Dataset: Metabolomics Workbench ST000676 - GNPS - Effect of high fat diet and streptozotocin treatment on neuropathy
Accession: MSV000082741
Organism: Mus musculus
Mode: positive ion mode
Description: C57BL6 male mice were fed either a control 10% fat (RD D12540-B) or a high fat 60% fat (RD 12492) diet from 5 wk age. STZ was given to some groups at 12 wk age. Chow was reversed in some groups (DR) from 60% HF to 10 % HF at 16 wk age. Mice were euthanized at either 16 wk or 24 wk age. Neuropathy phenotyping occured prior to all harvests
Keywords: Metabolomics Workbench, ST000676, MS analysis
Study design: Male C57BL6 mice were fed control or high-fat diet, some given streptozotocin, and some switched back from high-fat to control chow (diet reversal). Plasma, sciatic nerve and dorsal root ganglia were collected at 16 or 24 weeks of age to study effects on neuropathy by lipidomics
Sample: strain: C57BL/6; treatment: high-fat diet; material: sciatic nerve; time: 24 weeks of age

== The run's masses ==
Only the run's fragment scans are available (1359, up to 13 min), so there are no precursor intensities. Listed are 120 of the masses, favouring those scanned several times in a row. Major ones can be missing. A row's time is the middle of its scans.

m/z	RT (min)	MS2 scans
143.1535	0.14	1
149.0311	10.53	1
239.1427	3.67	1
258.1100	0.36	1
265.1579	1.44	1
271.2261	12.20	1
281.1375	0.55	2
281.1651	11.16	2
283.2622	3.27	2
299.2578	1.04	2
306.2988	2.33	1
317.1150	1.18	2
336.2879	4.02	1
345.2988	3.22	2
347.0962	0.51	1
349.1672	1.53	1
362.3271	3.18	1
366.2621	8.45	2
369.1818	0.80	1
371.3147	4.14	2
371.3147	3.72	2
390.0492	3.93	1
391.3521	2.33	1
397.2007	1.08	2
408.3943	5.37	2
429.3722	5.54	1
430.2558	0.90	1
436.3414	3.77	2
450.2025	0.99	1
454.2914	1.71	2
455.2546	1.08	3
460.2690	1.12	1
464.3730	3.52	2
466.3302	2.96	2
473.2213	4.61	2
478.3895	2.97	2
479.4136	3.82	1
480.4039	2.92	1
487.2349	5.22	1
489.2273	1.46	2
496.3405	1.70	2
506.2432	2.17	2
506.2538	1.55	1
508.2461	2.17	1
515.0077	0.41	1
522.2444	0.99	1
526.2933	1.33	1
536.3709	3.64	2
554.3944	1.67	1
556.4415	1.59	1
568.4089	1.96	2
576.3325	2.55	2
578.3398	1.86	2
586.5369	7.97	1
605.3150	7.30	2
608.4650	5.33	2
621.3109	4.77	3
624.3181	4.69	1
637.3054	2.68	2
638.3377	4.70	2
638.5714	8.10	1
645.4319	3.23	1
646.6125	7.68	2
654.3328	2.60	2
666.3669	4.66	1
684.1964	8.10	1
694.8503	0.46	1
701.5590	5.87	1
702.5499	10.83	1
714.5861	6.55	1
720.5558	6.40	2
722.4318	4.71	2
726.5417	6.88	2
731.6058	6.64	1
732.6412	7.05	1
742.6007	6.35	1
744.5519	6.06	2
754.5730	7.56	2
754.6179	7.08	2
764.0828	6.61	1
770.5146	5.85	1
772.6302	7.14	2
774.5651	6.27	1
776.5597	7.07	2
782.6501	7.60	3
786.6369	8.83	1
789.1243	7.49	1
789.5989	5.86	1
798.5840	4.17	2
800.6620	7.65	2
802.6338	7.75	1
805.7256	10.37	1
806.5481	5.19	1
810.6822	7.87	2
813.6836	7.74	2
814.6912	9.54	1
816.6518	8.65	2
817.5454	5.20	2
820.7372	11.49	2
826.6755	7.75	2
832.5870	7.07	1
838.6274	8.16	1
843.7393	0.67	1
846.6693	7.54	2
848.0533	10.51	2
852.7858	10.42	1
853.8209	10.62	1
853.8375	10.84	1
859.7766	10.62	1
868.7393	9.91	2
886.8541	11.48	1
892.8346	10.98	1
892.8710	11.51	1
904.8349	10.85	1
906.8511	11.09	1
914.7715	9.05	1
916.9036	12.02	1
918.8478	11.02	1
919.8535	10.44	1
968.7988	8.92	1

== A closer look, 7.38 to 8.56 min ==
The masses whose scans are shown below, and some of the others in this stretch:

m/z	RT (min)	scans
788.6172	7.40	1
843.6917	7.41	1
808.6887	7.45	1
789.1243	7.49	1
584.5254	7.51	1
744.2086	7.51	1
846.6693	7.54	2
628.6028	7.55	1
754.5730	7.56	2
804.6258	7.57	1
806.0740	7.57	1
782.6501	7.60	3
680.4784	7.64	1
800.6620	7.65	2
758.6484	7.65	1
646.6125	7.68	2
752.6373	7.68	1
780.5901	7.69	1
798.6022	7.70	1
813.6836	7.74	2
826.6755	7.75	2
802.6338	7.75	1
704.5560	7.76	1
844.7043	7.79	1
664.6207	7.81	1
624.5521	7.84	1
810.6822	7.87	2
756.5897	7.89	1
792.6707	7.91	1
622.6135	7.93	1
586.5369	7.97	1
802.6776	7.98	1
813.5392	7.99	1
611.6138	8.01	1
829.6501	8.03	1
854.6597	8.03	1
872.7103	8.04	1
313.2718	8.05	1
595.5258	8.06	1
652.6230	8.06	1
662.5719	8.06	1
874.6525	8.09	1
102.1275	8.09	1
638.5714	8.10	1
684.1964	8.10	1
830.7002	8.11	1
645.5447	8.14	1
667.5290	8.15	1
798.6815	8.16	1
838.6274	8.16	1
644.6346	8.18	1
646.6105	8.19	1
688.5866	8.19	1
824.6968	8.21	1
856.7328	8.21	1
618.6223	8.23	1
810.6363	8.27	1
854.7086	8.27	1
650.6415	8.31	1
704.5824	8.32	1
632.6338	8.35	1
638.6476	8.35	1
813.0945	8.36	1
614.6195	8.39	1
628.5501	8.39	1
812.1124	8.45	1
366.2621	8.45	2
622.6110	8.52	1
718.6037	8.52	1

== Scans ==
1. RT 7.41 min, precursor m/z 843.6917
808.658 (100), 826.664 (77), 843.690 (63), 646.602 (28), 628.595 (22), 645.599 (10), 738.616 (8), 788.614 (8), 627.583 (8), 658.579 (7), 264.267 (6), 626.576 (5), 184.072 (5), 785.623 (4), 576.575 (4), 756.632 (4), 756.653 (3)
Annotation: Tentatively the lipid PC O-40:3 (C48H92NO7P, [M+NH4]+). A better scan would help confirm this.
Peak formulas, by exact mass: 843.690: C48H96N2O7P+ precursor | 826.664: C48H93NO7P+ (loss of NH3) | 808.658: C48H91NO6P+ (loss of H2O + NH3) | 738.616: C44H85NO5P+ (loss of C4H11NO2) | 627.583: C39H80O3P+ | 264.267: C18H34N+

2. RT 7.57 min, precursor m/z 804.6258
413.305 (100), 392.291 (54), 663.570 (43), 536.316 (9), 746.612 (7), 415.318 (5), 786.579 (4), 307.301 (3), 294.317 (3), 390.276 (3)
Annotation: Tentative composition C46H88NNaO6P+. This ion alone may not settle the call.
Peak formulas, by exact mass: 413.305: C27H41O3+

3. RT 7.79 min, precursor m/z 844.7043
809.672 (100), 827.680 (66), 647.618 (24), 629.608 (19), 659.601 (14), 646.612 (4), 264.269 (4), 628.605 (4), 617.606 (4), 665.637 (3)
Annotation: Tentatively the lipid HexCer 42:2;O3 (C48H91NO9, [M+NH4]+). The selected precursor is its M+1 isotope peak.

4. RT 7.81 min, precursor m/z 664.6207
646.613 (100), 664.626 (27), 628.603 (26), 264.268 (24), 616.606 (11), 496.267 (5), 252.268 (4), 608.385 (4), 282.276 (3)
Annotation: Tentatively the lipid Cer 42:2;O3 (C42H81NO4, [M+H]+).
Peak formulas, by exact mass: 664.626: C42H82NO4+ precursor | 646.613: C42H80NO3+ (loss of H2O) | 628.603: C42H78NO2+ (loss of 2 H2O) | 264.268: C18H34N+ | 252.268: C17H34N+

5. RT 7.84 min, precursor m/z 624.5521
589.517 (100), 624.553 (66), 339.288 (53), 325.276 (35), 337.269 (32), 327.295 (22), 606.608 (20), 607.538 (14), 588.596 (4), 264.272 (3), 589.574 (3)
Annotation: Tentative composition C38H74NO5+. A better scan would help confirm this.
Peak formulas, by exact mass: 624.553: C38H74NO5+ precursor | 589.517: C38H69O4+ (loss of H2O + NH3) | 339.288: C21H39O3+ | 325.276: C23H35N+•

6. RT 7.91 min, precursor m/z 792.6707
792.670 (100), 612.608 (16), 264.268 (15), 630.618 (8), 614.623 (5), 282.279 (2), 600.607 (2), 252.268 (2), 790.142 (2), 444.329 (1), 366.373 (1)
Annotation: Tentatively the lipid HexCer 42:2;O2 (C48H91NO8, [M+H-H2O]+).
Peak formulas, by exact mass: 792.670: C48H90NO7+ precursor | 630.618: C42H80NO2+ (loss of C6H10O5) | 614.623: C42H80NO+ (loss of C6H10O6) | 612.608: C42H78NO+ (loss of C6H12O6) | 600.607: C41H78NO+ (loss of C7H12O6) | 444.329: C24H46NO6+ | 282.279: C18H36NO+ | 264.268: C18H34N+ | 252.268: C17H34N+

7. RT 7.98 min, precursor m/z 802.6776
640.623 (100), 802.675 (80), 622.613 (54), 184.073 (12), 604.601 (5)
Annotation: Probably HexCer 40:0;O3, C46H91NO9, as [M+H]+.
Peak formulas, by exact mass: 802.675: C46H92NO9+ precursor | 640.623: C40H82NO4+ (loss of C6H10O5) | 622.613: C40H80NO3+ (loss of C6H12O6) | 604.601: C40H78NO2+ (loss of C6H14O7)

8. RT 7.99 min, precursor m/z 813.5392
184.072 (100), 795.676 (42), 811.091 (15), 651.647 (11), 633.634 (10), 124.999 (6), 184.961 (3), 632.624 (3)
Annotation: Tentative composition C43H78N2O10P+.
Peak formulas, by exact mass: 184.072: C5H15NO4P+ | 124.999: C2H6O4P+

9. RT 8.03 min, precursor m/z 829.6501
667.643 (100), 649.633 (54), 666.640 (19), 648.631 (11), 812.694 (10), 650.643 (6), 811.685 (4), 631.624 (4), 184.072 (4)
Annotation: Tentative composition C49H90NaO8+. This ion alone may not settle the call.

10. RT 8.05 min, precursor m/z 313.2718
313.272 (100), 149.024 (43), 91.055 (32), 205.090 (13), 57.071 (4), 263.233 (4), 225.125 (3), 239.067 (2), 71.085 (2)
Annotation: Tentative composition C19H37O3+. A better scan would help confirm this.

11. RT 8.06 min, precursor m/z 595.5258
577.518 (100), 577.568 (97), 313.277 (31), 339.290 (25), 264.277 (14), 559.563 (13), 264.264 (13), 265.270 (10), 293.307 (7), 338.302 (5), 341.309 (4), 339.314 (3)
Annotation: Ion C37H71O5+, likely [M+H]+ of C37H70O5; structure open.

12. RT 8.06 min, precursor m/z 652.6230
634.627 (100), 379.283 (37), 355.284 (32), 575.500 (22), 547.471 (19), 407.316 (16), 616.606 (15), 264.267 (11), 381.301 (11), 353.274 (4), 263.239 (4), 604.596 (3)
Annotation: Ion formula C41H82NO4+; adduct and structure open.

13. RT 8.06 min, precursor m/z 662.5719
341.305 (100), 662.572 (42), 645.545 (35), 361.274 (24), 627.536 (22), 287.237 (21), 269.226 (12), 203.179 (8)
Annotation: diacylglycerol; DG 18:0_20:4; C41H72O5; [M+NH4]+.
Peak formulas, by exact mass: 662.572: C41H76NO5+ precursor | 645.545: C41H73O5+ (loss of NH3) | 627.536: C41H71O4+ (loss of H2O + NH3) | 361.274: C23H37O3+ | 341.305: C21H41O3+ | 287.237: C20H31O+ | 269.226: C20H29+ | 203.179: C15H23+

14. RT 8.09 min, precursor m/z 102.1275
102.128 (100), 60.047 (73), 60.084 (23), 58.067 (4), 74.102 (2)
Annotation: Tentative composition C6H16N+.

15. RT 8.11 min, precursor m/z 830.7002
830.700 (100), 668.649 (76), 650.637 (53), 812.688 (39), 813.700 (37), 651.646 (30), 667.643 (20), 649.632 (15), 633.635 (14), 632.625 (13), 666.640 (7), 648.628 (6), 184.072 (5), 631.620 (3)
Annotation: Probably HexCer 42:1;O3, C48H93NO9, as [M+H]+. The selected precursor is its M+2 isotope peak.

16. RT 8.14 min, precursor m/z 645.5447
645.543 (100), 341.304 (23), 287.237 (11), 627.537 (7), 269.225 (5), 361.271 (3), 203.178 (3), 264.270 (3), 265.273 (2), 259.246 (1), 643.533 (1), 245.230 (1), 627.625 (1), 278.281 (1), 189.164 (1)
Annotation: Elutes with scan 13, and together they fit one molecule, C41H72O5, as [M+NH4]+ there and [M+H]+ here. The ion is then C41H73O5+.
Peak formulas, by exact mass: 645.543: C41H73O5+ precursor | 627.537: C41H71O4+ (loss of H2O) | 361.271: C23H37O3+ | 341.304: C21H41O3+ | 287.237: C20H31O+ | 269.225: C20H29+ | 203.178: C15H23+

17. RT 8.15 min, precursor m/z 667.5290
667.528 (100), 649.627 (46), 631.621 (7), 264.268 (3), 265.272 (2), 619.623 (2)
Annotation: Ion formula C41H72NaO5+; adduct and structure open. This ion alone may not settle the call.

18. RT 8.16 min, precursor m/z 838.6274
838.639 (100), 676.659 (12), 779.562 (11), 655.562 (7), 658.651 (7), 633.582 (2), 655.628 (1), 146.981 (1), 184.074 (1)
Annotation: Probably PC 38:1, C46H90NO8P, as [M+Na]+.
Peak formulas, by exact mass: 658.651: C44H84NO2+ (loss of C2H6NaO6P) | 633.582: C41H77O4+ | 146.981: C2H5NaO4P+

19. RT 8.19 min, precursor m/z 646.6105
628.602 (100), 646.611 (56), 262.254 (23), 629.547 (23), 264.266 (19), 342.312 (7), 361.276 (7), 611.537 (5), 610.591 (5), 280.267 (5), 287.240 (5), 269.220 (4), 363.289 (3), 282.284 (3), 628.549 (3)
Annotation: Tentative composition C40H81NNaO3+. This ion alone may not settle the call.
Peak formulas, by exact mass: 646.611: C40H81NNaO3+ precursor | 628.602: C40H79NNaO2+ (loss of H2O) | 264.266: C16H35NNa+

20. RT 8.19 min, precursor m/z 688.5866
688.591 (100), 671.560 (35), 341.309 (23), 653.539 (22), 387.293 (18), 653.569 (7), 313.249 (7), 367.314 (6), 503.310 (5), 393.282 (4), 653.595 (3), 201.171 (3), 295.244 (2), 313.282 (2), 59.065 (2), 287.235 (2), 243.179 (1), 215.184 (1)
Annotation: Tentative composition C43H78NO5+. A better scan would help confirm this.
Peak formulas, by exact mass: 688.591: C43H78NO5+ precursor | 671.560: C43H75O5+ (loss of NH3) | 653.569: C43H75NO3+• | 341.309: C24H39N+• | 287.235: C20H31O+

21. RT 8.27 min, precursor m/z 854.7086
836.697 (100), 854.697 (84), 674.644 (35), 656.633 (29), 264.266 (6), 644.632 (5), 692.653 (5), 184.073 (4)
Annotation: Tentatively the lipid HexCer 44:2;O3 (C50H95NO9, [M+H]+).
Peak formulas, by exact mass: 854.697: C50H96NO9+ precursor | 836.697: C50H94NO8+ (loss of H2O) | 692.653: C44H86NO4+ (loss of C6H10O5) | 674.644: C44H84NO3+ (loss of C6H12O6) | 656.633: C44H82NO2+ (loss of C6H14O7) | 644.632: C43H82NO2+ | 264.266: C18H34N+

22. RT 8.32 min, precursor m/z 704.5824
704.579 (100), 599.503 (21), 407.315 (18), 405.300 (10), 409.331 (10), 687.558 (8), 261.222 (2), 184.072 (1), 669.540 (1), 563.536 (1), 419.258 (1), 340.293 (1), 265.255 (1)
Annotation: Ion C43H78NO6+, likely [M+NH4]+ of C43H74O6; structure open. Class: Glycerolipids.
Peak formulas, by exact mass: 704.579: C43H78NO6+ precursor | 669.540: C43H73O5+ (loss of H2O + NH3) | 599.503: C39H67O4+ (loss of C4H11NO2) | 409.331: C25H45O4+ | 407.315: C25H43O4+ | 405.300: C25H41O4+ | 261.222: C18H29O+

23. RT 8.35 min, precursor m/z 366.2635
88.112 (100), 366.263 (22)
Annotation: Tentative composition C21H36NO4+.
Peak formulas, by exact mass: 366.263: C21H36NO4+ precursor | 88.112: C5H14N+

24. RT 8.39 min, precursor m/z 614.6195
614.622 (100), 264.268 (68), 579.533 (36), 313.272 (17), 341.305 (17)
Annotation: Tentatively the lipid Cer 42:1;O2 (C42H83NO3, [M+H-2H2O]+).

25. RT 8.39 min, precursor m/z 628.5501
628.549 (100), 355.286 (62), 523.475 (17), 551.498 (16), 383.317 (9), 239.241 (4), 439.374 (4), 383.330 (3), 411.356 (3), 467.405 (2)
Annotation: Ion formula C37H74NO6+; adduct and structure open. A better scan would help confirm this.

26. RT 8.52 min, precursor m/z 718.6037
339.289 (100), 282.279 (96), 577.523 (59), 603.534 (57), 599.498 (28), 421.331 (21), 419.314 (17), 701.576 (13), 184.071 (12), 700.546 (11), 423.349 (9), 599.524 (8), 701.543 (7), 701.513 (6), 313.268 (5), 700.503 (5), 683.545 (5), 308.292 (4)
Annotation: Tentative composition C44H80NO6+.
Peak formulas, by exact mass: 603.534: C39H71O4+ (loss of C5H9NO2) | 599.524: C36H71O6+ (loss of C8H9N) | 599.498: C39H67O4+ (loss of C5H13NO2) | 421.331: C26H45O4+ | 419.314: C26H43O4+ | 339.289: C21H39O3+ | 282.279: C18H36NO+

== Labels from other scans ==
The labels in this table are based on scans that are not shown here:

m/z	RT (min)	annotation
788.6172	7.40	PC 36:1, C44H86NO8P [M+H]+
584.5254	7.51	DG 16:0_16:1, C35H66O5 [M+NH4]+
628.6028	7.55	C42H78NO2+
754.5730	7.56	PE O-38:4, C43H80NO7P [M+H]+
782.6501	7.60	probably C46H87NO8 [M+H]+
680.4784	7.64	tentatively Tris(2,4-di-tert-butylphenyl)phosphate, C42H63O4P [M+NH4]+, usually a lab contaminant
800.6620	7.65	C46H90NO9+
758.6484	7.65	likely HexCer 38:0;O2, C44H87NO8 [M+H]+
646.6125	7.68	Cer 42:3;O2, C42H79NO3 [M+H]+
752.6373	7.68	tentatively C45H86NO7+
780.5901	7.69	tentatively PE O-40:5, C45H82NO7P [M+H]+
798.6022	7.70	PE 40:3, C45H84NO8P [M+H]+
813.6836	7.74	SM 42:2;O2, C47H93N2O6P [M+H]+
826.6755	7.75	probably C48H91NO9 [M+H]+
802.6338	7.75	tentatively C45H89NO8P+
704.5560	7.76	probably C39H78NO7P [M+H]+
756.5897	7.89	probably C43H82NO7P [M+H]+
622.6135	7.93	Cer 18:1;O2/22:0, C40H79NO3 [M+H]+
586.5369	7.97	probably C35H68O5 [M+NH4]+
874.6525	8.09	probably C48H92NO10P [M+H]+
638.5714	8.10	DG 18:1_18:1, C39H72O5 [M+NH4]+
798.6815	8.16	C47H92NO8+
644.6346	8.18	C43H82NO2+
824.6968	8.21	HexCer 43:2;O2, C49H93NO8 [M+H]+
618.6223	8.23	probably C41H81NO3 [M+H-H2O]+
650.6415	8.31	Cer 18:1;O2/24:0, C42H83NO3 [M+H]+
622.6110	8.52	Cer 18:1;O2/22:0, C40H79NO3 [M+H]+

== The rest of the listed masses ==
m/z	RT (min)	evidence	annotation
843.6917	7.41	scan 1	tentatively PC O-40:3, C48H92NO7P [M+NH4]+
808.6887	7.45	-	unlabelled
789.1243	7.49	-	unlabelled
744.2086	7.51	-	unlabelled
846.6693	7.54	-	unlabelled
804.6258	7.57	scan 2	tentatively C46H88NNaO6P+
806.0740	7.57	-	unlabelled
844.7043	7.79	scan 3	perhaps an isotope peak of C48H95N2O9+
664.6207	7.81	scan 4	tentatively Cer 42:2;O3, C42H81NO4 [M+H]+
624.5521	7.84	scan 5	tentatively C38H74NO5+
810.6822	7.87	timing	probably [M+H]+ of the molecule that gives 792.6707 (tentatively HexCer 42:2;O2)
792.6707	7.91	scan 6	tentatively HexCer 42:2;O2, C48H91NO8 [M+H-H2O]+
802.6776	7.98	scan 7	likely HexCer 40:0;O3, C46H91NO9 [M+H]+
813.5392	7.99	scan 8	tentatively C43H78N2O10P+
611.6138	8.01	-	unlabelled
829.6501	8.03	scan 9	tentatively C49H90NaO8+
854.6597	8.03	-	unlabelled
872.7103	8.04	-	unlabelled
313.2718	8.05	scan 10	tentatively C19H37O3+
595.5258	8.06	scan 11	probably C37H70O5 [M+H]+
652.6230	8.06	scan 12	probably C41H82NO4+
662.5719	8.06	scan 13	DG 18:0_20:4, C41H72O5 [M+NH4]+
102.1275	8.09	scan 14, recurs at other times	tentatively C6H16N+ (perhaps background, or a peak's tail)
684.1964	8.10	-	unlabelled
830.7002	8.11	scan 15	perhaps an isotope peak of C48H94NO9+
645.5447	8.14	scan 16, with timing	probably [M+H]+ of the molecule that gives 662.5719 (DG 18:0_20:4)
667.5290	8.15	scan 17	probably C41H72NaO5+
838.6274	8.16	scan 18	likely PC 38:1, C46H90NO8P [M+Na]+
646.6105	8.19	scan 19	tentatively C40H81NNaO3+
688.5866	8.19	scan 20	tentatively C43H78NO5+
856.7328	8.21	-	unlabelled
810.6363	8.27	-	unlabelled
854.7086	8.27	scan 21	tentatively HexCer 44:2;O3, C50H95NO9 [M+H]+
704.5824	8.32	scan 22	probably C43H74O6 [M+NH4]+
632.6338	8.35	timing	probably [M+H-H2O]+ of the molecule that gives 650.6415 (Cer 18:1;O2/24:0)
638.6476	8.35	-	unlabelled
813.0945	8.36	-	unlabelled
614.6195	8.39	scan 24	tentatively Cer 42:1;O2, C42H83NO3 [M+H-2H2O]+
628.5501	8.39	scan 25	probably C37H74NO6+
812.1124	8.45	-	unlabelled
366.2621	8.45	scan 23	tentatively C21H36NO4+
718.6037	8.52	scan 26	tentatively C44H80NO6+

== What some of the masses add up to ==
- At 7.91 min, 2 masses probably come from one molecule, tentatively HexCer 42:2;O2 (C48H91NO8): 792.6707 [M+H-H2O]+ and 810.6822 [M+H]+.
- At 8.06 min, 2 masses probably come from one molecule, DG 18:0_20:4 (C41H72O5): 662.5719 [M+NH4]+ and 645.5447 [M+H]+.
- At 8.31 min, 2 masses probably come from one molecule, Cer 18:1;O2/24:0 (C42H83NO3): 650.6415 [M+H]+ and 632.6338 [M+H-H2O]+.